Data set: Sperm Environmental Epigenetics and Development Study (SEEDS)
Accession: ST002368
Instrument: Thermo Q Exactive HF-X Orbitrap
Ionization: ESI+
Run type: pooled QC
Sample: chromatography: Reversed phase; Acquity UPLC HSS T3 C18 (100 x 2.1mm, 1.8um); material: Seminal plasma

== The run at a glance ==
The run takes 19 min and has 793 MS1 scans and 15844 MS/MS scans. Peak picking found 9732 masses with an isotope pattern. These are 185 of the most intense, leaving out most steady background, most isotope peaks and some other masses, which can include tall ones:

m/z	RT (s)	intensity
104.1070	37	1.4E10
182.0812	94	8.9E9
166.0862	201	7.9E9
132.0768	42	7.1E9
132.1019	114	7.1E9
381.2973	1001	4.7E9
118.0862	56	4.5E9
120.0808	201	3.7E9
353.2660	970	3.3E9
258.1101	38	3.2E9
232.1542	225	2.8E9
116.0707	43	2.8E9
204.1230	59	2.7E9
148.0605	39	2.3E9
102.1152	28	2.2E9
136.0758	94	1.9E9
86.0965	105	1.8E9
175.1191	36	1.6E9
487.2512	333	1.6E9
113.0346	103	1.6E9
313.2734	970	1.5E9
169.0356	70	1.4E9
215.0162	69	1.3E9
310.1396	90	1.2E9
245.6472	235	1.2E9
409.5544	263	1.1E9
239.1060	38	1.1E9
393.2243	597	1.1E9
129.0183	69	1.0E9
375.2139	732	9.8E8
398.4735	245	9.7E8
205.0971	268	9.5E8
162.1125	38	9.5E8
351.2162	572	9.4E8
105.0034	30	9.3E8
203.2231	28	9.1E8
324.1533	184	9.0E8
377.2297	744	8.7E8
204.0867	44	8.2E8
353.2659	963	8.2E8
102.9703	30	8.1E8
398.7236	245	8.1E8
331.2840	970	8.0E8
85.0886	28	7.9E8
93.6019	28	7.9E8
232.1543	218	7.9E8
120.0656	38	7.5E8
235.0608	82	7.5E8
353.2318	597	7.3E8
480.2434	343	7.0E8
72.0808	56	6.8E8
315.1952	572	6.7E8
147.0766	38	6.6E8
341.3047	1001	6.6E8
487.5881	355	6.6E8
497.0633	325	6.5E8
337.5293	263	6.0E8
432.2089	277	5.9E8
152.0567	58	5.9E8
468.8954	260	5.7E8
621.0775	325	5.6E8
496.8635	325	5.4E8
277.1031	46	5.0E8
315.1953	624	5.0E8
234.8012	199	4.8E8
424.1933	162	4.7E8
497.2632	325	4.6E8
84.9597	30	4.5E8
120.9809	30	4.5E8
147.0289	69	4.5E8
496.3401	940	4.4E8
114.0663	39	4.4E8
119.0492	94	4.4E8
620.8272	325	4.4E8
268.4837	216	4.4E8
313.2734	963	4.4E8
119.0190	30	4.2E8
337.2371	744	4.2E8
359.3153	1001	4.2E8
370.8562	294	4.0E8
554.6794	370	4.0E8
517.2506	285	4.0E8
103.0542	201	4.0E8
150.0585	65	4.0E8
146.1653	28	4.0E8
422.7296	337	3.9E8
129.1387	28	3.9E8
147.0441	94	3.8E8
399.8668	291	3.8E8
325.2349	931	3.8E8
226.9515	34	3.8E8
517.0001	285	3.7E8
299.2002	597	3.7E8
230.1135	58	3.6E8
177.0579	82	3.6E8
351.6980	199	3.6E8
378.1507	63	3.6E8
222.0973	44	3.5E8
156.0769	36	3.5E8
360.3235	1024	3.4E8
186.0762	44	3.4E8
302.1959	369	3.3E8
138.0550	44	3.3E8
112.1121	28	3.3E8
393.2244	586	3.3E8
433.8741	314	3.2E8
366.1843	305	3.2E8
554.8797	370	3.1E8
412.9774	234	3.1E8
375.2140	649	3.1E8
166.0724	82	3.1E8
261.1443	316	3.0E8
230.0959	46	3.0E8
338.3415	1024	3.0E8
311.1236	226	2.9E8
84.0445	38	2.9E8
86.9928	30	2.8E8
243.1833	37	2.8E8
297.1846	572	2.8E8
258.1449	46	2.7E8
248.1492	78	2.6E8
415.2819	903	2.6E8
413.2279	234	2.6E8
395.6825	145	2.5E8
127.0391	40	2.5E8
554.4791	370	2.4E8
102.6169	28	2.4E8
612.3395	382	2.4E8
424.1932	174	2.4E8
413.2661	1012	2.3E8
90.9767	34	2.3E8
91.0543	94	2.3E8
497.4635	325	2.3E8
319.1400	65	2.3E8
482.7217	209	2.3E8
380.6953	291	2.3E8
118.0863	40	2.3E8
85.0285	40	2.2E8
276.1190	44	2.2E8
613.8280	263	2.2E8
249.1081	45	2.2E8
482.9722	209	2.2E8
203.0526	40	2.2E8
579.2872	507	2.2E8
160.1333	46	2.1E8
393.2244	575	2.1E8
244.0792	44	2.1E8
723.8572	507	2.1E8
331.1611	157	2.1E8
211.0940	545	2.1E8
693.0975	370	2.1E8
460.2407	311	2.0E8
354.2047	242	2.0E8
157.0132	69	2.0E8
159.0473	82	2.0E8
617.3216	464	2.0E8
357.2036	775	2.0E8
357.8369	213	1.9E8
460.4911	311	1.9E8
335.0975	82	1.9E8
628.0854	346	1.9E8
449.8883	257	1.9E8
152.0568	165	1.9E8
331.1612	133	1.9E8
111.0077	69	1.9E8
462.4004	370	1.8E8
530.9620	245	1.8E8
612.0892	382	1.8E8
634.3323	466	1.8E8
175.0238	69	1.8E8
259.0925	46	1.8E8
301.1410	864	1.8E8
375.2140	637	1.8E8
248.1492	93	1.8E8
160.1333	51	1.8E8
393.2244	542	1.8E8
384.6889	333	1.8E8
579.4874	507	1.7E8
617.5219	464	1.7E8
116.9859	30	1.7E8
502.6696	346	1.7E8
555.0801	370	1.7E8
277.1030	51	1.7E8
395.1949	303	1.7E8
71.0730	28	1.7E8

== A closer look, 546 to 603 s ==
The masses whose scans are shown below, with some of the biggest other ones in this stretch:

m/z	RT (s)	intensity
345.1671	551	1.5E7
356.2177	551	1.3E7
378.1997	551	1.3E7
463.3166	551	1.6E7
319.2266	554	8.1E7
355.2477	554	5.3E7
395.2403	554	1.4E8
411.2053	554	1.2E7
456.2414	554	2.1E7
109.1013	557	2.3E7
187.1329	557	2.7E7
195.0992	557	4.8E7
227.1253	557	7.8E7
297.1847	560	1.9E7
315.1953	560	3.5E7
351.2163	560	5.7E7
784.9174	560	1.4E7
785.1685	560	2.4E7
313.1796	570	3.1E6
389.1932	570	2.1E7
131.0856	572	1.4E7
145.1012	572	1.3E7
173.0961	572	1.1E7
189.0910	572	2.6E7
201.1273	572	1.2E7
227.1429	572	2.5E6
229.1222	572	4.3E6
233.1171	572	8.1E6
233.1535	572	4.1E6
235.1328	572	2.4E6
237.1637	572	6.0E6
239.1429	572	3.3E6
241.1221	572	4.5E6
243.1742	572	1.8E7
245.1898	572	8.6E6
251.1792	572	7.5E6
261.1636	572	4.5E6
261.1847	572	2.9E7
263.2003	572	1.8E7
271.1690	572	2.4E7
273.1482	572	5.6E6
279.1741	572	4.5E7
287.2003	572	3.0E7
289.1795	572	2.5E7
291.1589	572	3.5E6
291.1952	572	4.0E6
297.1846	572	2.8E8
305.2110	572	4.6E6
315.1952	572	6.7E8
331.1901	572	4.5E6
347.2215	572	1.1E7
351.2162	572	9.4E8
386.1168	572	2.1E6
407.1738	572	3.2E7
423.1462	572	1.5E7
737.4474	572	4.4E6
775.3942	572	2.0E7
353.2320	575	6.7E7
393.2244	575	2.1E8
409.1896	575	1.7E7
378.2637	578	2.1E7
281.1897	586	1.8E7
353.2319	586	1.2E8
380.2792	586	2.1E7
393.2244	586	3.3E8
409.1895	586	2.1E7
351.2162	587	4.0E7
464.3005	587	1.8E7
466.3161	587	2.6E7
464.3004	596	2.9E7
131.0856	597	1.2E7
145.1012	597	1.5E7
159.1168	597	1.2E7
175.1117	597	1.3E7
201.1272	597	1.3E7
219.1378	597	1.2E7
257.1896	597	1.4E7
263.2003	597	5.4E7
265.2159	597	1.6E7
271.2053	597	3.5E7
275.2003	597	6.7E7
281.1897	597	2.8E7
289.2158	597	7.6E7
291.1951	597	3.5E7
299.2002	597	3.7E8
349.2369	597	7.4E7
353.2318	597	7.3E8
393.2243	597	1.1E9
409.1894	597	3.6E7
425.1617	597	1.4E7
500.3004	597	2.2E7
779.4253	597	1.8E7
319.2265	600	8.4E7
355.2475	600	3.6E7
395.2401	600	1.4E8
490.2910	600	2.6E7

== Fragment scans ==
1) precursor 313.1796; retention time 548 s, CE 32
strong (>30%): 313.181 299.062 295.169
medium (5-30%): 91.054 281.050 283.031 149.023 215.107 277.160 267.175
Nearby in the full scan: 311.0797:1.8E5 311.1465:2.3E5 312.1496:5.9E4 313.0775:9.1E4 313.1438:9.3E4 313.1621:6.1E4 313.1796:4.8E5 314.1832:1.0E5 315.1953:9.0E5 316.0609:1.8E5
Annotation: Mass differences fit H2O to 295.169, CH2O2 to 267.175. Fragments with one fitting formula: 91.054 C7H7+.

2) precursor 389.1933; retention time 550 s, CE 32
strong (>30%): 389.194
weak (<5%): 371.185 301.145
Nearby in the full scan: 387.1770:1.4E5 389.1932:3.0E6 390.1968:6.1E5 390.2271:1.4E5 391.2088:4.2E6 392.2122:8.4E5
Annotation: The ion is C20H30NaO6+. A better scan would help confirm this.

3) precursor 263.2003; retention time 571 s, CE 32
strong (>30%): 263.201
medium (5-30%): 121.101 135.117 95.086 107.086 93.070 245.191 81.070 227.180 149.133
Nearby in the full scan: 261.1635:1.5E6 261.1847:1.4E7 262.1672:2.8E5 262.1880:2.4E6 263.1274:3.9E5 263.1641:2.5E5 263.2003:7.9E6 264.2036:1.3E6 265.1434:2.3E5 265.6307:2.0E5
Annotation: Fragment formulas: 135.117 C10H15+, 121.101 C9H13+, 107.086 C8H11+, 95.086 C7H11+. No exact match. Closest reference: FA 18:3;O ([M+H-H2O]+ 277.2162), shifted by -14.0157 (-CH2). That gives C17H27O2+. The formula is firmer than the structure.

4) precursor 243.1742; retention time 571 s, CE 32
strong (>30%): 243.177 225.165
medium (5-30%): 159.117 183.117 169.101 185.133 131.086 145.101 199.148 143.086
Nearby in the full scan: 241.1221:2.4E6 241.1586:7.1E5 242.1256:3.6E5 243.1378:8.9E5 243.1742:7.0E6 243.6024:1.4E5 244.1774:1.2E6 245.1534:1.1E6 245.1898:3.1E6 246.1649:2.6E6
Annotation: Assigned ions: 225.165 C17H21+, 159.117 C12H15+. Level 3: related to the [M+H-H2O]+ ion of Dehydroepiandrosterone, CC12CCC3C(CC=C4CC(O)CCC43C)C1CCC2=O, with -C2H4 (-28.0313 Da). That gives C17H23O+. Treat the relationship as a lead only.

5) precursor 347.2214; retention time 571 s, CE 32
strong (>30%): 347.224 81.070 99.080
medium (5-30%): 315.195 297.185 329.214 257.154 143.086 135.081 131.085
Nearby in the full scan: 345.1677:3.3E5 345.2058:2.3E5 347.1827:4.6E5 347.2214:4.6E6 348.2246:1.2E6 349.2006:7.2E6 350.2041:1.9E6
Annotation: Fragment formulas: 315.195 C20H27O3+, 297.185 C20H25O2+, 99.080 C6H11O+, 81.070 C6H9+. The ion is C21H31O4+.

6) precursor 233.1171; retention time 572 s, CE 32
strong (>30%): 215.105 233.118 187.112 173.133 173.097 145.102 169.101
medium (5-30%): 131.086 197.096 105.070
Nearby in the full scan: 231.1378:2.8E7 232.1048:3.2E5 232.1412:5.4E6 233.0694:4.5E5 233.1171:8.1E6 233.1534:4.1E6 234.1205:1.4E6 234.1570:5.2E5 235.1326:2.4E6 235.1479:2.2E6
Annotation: Mass differences fit 2 H2O to 197.096, CH2O2 to 187.112, C2H4O2 to 173.097, CH2O2 + H2O to 169.101. Assigned ions: 187.112 C13H15O+, 173.097 C12H13O+. The ion is C14H17O3+.

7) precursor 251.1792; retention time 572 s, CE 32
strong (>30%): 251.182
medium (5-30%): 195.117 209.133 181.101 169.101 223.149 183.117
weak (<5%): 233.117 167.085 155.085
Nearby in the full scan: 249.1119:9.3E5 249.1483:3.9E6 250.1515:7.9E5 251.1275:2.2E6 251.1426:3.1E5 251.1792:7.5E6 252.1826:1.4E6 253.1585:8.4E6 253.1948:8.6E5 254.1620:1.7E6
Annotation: Mass differences fit C2H4 to 223.149, C3H6 to 209.133, C4H8 to 195.117, C5H8 to 183.117. Fragments with one fitting formula: 169.101 C13H13+, 155.085 C12H11+.

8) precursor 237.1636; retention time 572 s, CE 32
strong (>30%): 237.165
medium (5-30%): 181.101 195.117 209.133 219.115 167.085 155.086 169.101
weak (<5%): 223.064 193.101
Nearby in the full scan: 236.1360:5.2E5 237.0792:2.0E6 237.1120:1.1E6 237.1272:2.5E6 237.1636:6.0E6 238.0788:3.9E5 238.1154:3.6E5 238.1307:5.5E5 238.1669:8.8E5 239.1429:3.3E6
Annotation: Fragments: 209.133 C16H17+, 195.117 C15H15+, 181.101 C14H13+, 169.101 C13H13+, 167.085 C13H11+, 155.086 C12H11+. The ion is C18H21+.

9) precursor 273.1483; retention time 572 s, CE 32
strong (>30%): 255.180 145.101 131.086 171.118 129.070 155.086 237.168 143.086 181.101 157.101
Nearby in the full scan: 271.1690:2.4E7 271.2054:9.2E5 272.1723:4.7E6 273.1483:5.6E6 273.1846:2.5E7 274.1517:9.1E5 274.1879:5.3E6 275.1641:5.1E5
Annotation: Ion formula probably C17H21O3+. This ion alone may not settle the call. The spectrum may be mixed.

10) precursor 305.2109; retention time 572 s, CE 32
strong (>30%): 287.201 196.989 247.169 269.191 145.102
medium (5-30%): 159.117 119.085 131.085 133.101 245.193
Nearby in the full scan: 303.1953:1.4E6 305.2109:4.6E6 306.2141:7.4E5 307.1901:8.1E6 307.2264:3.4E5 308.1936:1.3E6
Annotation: Mass differences fit H2O to 287.201. Fragments with one fitting formula: 159.117 C12H15+, 145.102 C11H13+, 133.101 C10H13+, 131.085 C10H11+, 119.085 C9H11+.

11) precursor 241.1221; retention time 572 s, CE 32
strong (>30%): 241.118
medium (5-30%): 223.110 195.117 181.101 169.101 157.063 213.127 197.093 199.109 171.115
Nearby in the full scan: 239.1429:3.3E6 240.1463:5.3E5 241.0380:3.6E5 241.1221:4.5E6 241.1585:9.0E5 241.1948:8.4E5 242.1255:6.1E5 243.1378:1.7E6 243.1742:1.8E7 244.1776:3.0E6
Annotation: Mass differences fit CO to 213.127, CH2O2 to 195.117, C2H4O2 to 181.101. Fragments with one fitting formula: 169.101 C13H13+.

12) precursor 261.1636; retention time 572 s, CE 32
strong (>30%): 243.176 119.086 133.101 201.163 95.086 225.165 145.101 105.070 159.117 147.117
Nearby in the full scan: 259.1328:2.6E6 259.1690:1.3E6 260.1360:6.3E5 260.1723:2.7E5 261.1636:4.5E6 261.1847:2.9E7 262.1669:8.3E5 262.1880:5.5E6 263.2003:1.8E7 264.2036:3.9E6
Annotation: Ion formula probably C20H21+. May be an in-source fragment. The spectrum may be mixed.

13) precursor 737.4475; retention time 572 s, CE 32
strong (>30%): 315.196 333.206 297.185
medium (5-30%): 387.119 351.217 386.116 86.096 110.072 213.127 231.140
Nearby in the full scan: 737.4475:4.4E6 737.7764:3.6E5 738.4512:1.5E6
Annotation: Fragments with one fitting formula: 110.072 C5H8N3+, 86.096 C5H12N+.

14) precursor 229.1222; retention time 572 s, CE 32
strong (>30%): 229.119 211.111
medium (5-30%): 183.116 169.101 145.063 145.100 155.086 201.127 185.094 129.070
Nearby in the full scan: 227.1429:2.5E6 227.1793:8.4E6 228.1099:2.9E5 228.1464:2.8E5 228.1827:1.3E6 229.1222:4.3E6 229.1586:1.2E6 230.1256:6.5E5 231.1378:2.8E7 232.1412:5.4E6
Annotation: Mass differences fit H2O to 211.111, CO to 201.127, CH2O2 to 183.116, C2H4O2 to 169.101. Fragments with one fitting formula: 169.101 C13H13+, 155.086 C12H11+, 129.070 C10H9+.

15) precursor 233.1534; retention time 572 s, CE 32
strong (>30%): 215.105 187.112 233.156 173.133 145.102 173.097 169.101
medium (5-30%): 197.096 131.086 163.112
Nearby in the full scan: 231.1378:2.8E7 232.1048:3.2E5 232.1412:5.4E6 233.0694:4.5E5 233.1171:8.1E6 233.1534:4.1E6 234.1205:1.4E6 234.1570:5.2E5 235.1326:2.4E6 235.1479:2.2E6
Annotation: Mass differences fit C2H6O to 187.112, C2H4O2 to 173.133. Fragments with one fitting formula: 173.133 C13H17+, 163.112 C11H15O+, 145.102 C11H13+, 131.086 C10H11+. The spectrum may be mixed.

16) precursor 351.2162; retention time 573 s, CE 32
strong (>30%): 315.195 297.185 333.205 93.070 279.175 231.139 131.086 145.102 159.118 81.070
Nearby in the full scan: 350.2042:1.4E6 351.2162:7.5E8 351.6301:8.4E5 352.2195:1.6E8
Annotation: Assigned ions: 315.195 C20H27O3+, 297.185 C20H25O2+, 279.175 C20H23O+, 231.139 C15H19O2+, 131.086 C10H11+, 93.070 C7H9+. The ion is C20H31O5+.

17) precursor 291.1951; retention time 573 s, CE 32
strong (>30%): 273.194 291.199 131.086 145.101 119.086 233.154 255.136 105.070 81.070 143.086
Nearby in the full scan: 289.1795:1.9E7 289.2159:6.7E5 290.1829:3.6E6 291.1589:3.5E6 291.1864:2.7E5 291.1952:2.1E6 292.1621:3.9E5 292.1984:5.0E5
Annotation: Fragments with one fitting formula: 145.101 C11H13+, 131.086 C10H11+, 119.086 C9H11+, 105.070 C8H9+, 81.070 C6H9+. The spectrum may be mixed.

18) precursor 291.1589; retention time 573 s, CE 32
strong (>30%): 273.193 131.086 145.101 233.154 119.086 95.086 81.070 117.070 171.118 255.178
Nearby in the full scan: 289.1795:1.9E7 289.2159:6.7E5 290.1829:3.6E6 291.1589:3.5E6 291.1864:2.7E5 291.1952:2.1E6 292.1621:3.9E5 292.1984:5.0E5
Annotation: Mass differences fit C6H10O4 to 145.101. Ion formula probably C17H23O4+. A better scan would help confirm this.

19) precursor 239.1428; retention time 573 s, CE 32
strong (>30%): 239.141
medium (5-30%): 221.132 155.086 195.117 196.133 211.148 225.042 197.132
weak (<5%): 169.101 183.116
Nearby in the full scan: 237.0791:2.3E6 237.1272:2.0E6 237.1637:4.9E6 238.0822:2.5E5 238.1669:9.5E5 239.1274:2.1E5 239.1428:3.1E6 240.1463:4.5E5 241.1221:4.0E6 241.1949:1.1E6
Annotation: Mass differences fit H2O to 221.132, CO to 211.148, C2H2O to 197.132. Fragments with one fitting formula: 169.101 C13H13+, 155.086 C12H11+.

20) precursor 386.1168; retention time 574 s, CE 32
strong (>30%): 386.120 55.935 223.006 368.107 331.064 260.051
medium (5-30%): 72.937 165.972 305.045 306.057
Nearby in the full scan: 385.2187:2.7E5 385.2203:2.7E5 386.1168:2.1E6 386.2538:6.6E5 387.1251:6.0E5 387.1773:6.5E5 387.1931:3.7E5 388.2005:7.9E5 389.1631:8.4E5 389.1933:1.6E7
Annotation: Likely iron adduct ion: FeC17H29NO3Cl+.

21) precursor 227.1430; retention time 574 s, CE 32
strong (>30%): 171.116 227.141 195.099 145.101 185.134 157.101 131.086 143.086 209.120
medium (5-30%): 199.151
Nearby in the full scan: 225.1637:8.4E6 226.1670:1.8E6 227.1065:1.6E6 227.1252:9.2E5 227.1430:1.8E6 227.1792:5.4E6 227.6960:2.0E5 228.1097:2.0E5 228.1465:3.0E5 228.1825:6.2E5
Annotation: Fragments with one fitting formula: 171.116 C13H15+, 157.101 C12H13+, 145.101 C11H13+, 143.086 C11H11+, 131.086 C10H11+. The spectrum may be mixed.

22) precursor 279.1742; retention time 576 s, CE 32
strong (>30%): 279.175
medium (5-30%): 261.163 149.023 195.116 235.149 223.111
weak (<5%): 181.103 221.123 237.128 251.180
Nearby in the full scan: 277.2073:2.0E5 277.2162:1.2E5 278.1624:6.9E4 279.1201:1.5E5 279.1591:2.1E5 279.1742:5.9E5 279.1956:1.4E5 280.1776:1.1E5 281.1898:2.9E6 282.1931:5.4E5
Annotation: Appears at about the same time as scan 16, which has this ion among its fragments, so it may be a piece formed before the scan. Without that clue: Mass differences fit H2O to 261.163, CO to 251.180, C3H6 to 237.128, C4H8 to 223.111. Assigned ions: 261.163 C20H21+, 251.180 C19H23+, 237.128 C17H17O+, 223.111 C16H15O+, 195.116 C15H15+. A weak lead: FA 20:8, C20H24O2, [M+H-H2O]+.

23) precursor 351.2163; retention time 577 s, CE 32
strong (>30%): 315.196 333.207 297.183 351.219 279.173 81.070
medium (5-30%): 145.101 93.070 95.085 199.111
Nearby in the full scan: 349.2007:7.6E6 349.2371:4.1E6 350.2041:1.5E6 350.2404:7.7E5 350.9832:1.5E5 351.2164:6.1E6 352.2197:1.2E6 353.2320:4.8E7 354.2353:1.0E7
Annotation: Mass differences fit H2O to 333.207, 2 H2O to 315.196. Assigned ions: 333.207 C20H29O4+, 315.196 C20H27O3+, 81.070 C6H9+. Ion C20H31O5+, likely [M+H]+ of C20H30O5; structure open.

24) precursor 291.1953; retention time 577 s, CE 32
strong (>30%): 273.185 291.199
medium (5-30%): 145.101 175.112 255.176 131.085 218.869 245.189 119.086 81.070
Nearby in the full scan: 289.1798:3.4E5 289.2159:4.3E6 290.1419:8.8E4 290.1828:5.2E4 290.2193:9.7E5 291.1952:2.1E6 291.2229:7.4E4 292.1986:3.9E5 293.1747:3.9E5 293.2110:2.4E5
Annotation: Fragment formulas: 273.185 C18H25O2+, 145.101 C11H13+. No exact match. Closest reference: parthenolide, C=C1C(=O)OC2C1CCC(C)=CCCC1(C)OC21 ([M+H]+ 249.1485), shifted by +42.0470 (+C3H6). So [M+H]+ of C18H26O3. The formula is firmer than the structure.

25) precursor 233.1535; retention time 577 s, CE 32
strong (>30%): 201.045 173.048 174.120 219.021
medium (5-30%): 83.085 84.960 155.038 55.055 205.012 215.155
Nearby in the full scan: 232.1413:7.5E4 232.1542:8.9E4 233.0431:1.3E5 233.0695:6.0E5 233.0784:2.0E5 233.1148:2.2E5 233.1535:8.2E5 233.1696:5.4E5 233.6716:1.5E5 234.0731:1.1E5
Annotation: Fragments with one fitting formula: 83.085 C6H11+, 55.055 C4H7+. The spectrum may be mixed.

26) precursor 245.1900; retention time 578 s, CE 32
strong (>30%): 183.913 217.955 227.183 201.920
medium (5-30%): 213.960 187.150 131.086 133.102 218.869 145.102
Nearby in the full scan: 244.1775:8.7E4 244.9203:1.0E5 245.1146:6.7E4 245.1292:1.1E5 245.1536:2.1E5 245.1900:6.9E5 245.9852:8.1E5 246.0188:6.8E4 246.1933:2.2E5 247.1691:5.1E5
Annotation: Elutes with scan 3, which has this ion among its fragments, so it may be a piece formed before the scan. From this scan alone: Fragments with one fitting formula: 133.102 C10H13+.

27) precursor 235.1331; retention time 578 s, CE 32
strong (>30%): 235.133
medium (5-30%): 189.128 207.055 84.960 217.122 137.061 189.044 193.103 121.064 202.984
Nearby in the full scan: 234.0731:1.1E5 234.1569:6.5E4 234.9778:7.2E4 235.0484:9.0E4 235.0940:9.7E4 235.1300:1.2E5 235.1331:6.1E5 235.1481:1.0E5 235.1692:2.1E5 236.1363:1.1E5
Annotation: Fragment formulas: 217.122 C14H17O2+, 189.128 C13H17O+. The ion is C14H19O3+.

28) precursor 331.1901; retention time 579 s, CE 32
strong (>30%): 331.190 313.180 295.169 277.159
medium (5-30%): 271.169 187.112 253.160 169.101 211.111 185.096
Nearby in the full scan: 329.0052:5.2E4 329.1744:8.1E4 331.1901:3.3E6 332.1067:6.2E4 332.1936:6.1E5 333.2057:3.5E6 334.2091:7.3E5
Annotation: Fragment formulas: 313.180 C20H25O3+, 295.169 C20H23O2+. The ion is C20H27O4+.

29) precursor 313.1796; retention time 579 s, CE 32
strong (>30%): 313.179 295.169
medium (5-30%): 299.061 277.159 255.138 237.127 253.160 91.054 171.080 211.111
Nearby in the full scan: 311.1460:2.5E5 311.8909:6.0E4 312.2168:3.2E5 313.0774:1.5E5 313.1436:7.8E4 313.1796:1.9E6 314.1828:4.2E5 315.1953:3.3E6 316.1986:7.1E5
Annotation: Appears at about the same time as scan 28, whose fragments include this mass, so it may be a piece formed before the scan. From this scan alone: Mass differences fit H2O to 295.169, 2 H2O to 277.159. Fragments with one fitting formula: 91.054 C7H7+.

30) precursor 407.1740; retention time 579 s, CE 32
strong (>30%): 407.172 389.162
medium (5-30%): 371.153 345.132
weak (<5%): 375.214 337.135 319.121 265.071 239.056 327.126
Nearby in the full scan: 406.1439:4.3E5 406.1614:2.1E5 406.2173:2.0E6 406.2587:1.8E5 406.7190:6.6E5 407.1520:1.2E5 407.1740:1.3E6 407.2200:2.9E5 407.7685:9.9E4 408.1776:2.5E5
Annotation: Mass differences fit 2 H2O to 371.153. Formula candidates: C20H28N2O5P+, score 0.18. The spectrum may be mixed.

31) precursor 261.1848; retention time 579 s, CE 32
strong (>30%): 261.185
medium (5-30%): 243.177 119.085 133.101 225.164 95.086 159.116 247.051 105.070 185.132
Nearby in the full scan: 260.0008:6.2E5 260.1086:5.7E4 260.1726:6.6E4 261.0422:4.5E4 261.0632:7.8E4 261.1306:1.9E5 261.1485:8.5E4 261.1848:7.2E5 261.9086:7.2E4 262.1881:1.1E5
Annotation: Mass differences fit 2 H2O to 225.164. Assigned product ions: 225.164 C17H21+, 133.101 C10H13+, 119.085 C9H11+, 95.086 C7H11+. The ion is C17H25O2+.

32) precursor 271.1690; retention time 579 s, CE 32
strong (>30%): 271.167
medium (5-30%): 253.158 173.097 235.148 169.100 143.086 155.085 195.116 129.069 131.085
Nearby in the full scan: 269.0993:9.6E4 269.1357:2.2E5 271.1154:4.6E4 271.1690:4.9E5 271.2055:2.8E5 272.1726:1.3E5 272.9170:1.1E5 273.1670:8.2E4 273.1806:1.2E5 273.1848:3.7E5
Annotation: Mass differences fit H2O to 253.158, 2 H2O to 235.148. Fragments with one fitting formula: 155.085 C12H11+, 131.085 C10H11+.

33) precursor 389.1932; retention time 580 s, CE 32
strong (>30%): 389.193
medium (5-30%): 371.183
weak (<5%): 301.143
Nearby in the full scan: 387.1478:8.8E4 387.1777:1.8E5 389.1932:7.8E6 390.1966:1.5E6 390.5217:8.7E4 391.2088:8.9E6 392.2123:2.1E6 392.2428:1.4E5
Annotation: Mass differences fit H2O to 371.183. Peaks explained: 371.183 C20H28NaO5+, 301.143 C18H21O4+. Ion C20H30NaO6+, likely [M+Na]+ of C20H30O6; structure open.

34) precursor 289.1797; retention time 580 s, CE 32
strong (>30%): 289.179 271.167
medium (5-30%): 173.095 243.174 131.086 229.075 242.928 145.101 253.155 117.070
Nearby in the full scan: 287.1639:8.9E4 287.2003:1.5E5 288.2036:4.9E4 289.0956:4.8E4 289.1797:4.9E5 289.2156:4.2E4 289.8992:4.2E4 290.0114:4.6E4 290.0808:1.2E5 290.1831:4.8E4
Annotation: Mass differences fit CH2O2 to 243.174. Fragment formulas: 243.174 C17H23O+, 173.095 C12H13O+, 131.086 C10H11+. Ion formula probably C18H25O3+.

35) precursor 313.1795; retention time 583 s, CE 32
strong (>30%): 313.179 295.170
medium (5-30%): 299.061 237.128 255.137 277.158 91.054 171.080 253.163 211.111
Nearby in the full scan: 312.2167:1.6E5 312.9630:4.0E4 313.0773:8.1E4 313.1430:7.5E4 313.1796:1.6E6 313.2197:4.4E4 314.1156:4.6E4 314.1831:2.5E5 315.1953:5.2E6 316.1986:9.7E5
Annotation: Comes out with scan 28, which has this ion among its fragments, so it may be a piece broken off in the ion source. Going by this scan only: Mass differences fit H2O to 295.170, 2 H2O to 277.158. Fragments with one fitting formula: 91.054 C7H7+.

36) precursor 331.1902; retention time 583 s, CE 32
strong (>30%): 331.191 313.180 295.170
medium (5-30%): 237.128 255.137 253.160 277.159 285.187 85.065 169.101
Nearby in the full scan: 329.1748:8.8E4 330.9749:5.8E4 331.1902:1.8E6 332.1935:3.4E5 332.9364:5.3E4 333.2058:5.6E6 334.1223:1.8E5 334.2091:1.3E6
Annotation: Fragment formulas: 313.180 C20H25O3+, 295.170 C20H23O2+, 237.128 C17H17O+. The ion is C20H27O4+.

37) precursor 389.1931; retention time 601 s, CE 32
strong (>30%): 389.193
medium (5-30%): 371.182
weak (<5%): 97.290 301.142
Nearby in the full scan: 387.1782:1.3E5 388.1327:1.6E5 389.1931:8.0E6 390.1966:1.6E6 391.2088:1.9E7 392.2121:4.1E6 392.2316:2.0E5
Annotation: Mass differences fit H2O to 371.182. Peaks explained: 371.182 C20H28NaO5+, 301.142 C16H22NaO4+. Ion C20H30NaO6+, likely [M+Na]+ of C20H30O6; structure open.

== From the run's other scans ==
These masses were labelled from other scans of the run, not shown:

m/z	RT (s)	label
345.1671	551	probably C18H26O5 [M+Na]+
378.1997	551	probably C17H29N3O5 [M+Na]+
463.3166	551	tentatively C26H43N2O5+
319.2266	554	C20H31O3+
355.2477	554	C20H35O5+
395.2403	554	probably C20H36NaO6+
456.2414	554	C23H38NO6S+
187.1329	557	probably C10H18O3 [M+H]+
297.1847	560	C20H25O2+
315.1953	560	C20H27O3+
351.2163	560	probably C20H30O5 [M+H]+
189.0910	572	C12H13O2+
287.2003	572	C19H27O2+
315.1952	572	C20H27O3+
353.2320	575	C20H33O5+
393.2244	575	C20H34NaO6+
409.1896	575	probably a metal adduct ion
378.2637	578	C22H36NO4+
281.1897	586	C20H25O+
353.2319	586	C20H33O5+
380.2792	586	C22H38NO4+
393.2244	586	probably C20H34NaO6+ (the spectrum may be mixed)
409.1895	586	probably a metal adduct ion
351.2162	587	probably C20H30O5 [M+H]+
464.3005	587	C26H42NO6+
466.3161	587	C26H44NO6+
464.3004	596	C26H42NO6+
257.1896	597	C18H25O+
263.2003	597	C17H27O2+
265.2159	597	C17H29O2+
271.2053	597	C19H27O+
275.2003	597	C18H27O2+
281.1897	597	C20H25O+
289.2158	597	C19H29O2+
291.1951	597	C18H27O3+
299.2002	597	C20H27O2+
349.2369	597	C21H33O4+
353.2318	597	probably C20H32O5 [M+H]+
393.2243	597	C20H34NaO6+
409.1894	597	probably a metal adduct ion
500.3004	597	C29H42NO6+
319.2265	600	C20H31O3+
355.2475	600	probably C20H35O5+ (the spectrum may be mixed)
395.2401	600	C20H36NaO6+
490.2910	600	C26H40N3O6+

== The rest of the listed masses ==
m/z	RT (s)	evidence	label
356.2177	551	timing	probably [M+H]+ of the molecule that gives 378.1997 (C17H29N3O5)
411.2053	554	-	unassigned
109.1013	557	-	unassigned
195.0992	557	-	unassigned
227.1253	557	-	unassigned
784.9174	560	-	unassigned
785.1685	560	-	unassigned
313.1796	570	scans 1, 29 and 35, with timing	probably an in-source fragment of the molecule that gives 331.1901 (C20H27O4+)
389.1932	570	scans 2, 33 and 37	probably C20H30O6 [M+Na]+
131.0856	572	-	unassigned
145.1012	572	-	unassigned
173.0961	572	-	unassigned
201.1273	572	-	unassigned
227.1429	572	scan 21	unassigned
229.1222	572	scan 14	unassigned
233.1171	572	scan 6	C14H17O3+
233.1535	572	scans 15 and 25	unassigned
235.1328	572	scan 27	C14H19O3+
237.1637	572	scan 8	C18H21+
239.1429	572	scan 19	unassigned
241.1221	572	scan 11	unassigned
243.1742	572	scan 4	C17H23O+
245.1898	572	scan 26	unassigned
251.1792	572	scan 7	unassigned
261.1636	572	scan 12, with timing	probably [M+H-2H2O]+ of the molecule that gives 279.1741 (tentatively FA 20:8)
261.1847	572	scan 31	C17H25O2+
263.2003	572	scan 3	C17H27O2+
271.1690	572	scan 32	unassigned
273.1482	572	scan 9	tentatively C17H21O3+ (the spectrum may be mixed)
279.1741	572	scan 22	tentatively FA 20:8, C20H24O2 [M+H-H2O]+
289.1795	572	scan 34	tentatively C18H25O3+
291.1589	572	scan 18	tentatively C17H23O4+
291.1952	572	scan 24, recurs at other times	probably C18H26O3 [M+H]+ (perhaps background, or a peak's tail)
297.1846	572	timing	probably [M+H]+ of the molecule that gives 279.1741 (tentatively FA 20:8)
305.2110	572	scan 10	unassigned
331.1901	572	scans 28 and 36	C20H27O4+
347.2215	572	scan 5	C21H31O4+
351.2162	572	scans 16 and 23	probably C20H30O5 [M+H]+
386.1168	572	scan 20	probably an iron adduct ion
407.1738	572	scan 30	unassigned
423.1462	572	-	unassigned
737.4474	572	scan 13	unassigned
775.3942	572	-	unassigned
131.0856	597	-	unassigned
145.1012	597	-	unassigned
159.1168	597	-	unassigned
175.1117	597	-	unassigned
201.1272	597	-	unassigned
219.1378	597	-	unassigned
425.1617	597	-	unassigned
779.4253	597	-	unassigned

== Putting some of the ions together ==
- At 551 s, 2 masses probably come from one molecule, C17H29N3O5: 378.1997 [M+Na]+ and 356.2177 [M+H]+.
- At 572 s, 3 masses probably come from one molecule, tentatively FA 20:8 (C20H24O2): 279.1741 [M+H-H2O]+, 297.1846 [M+H]+ and 261.1636 [M+H-2H2O]+.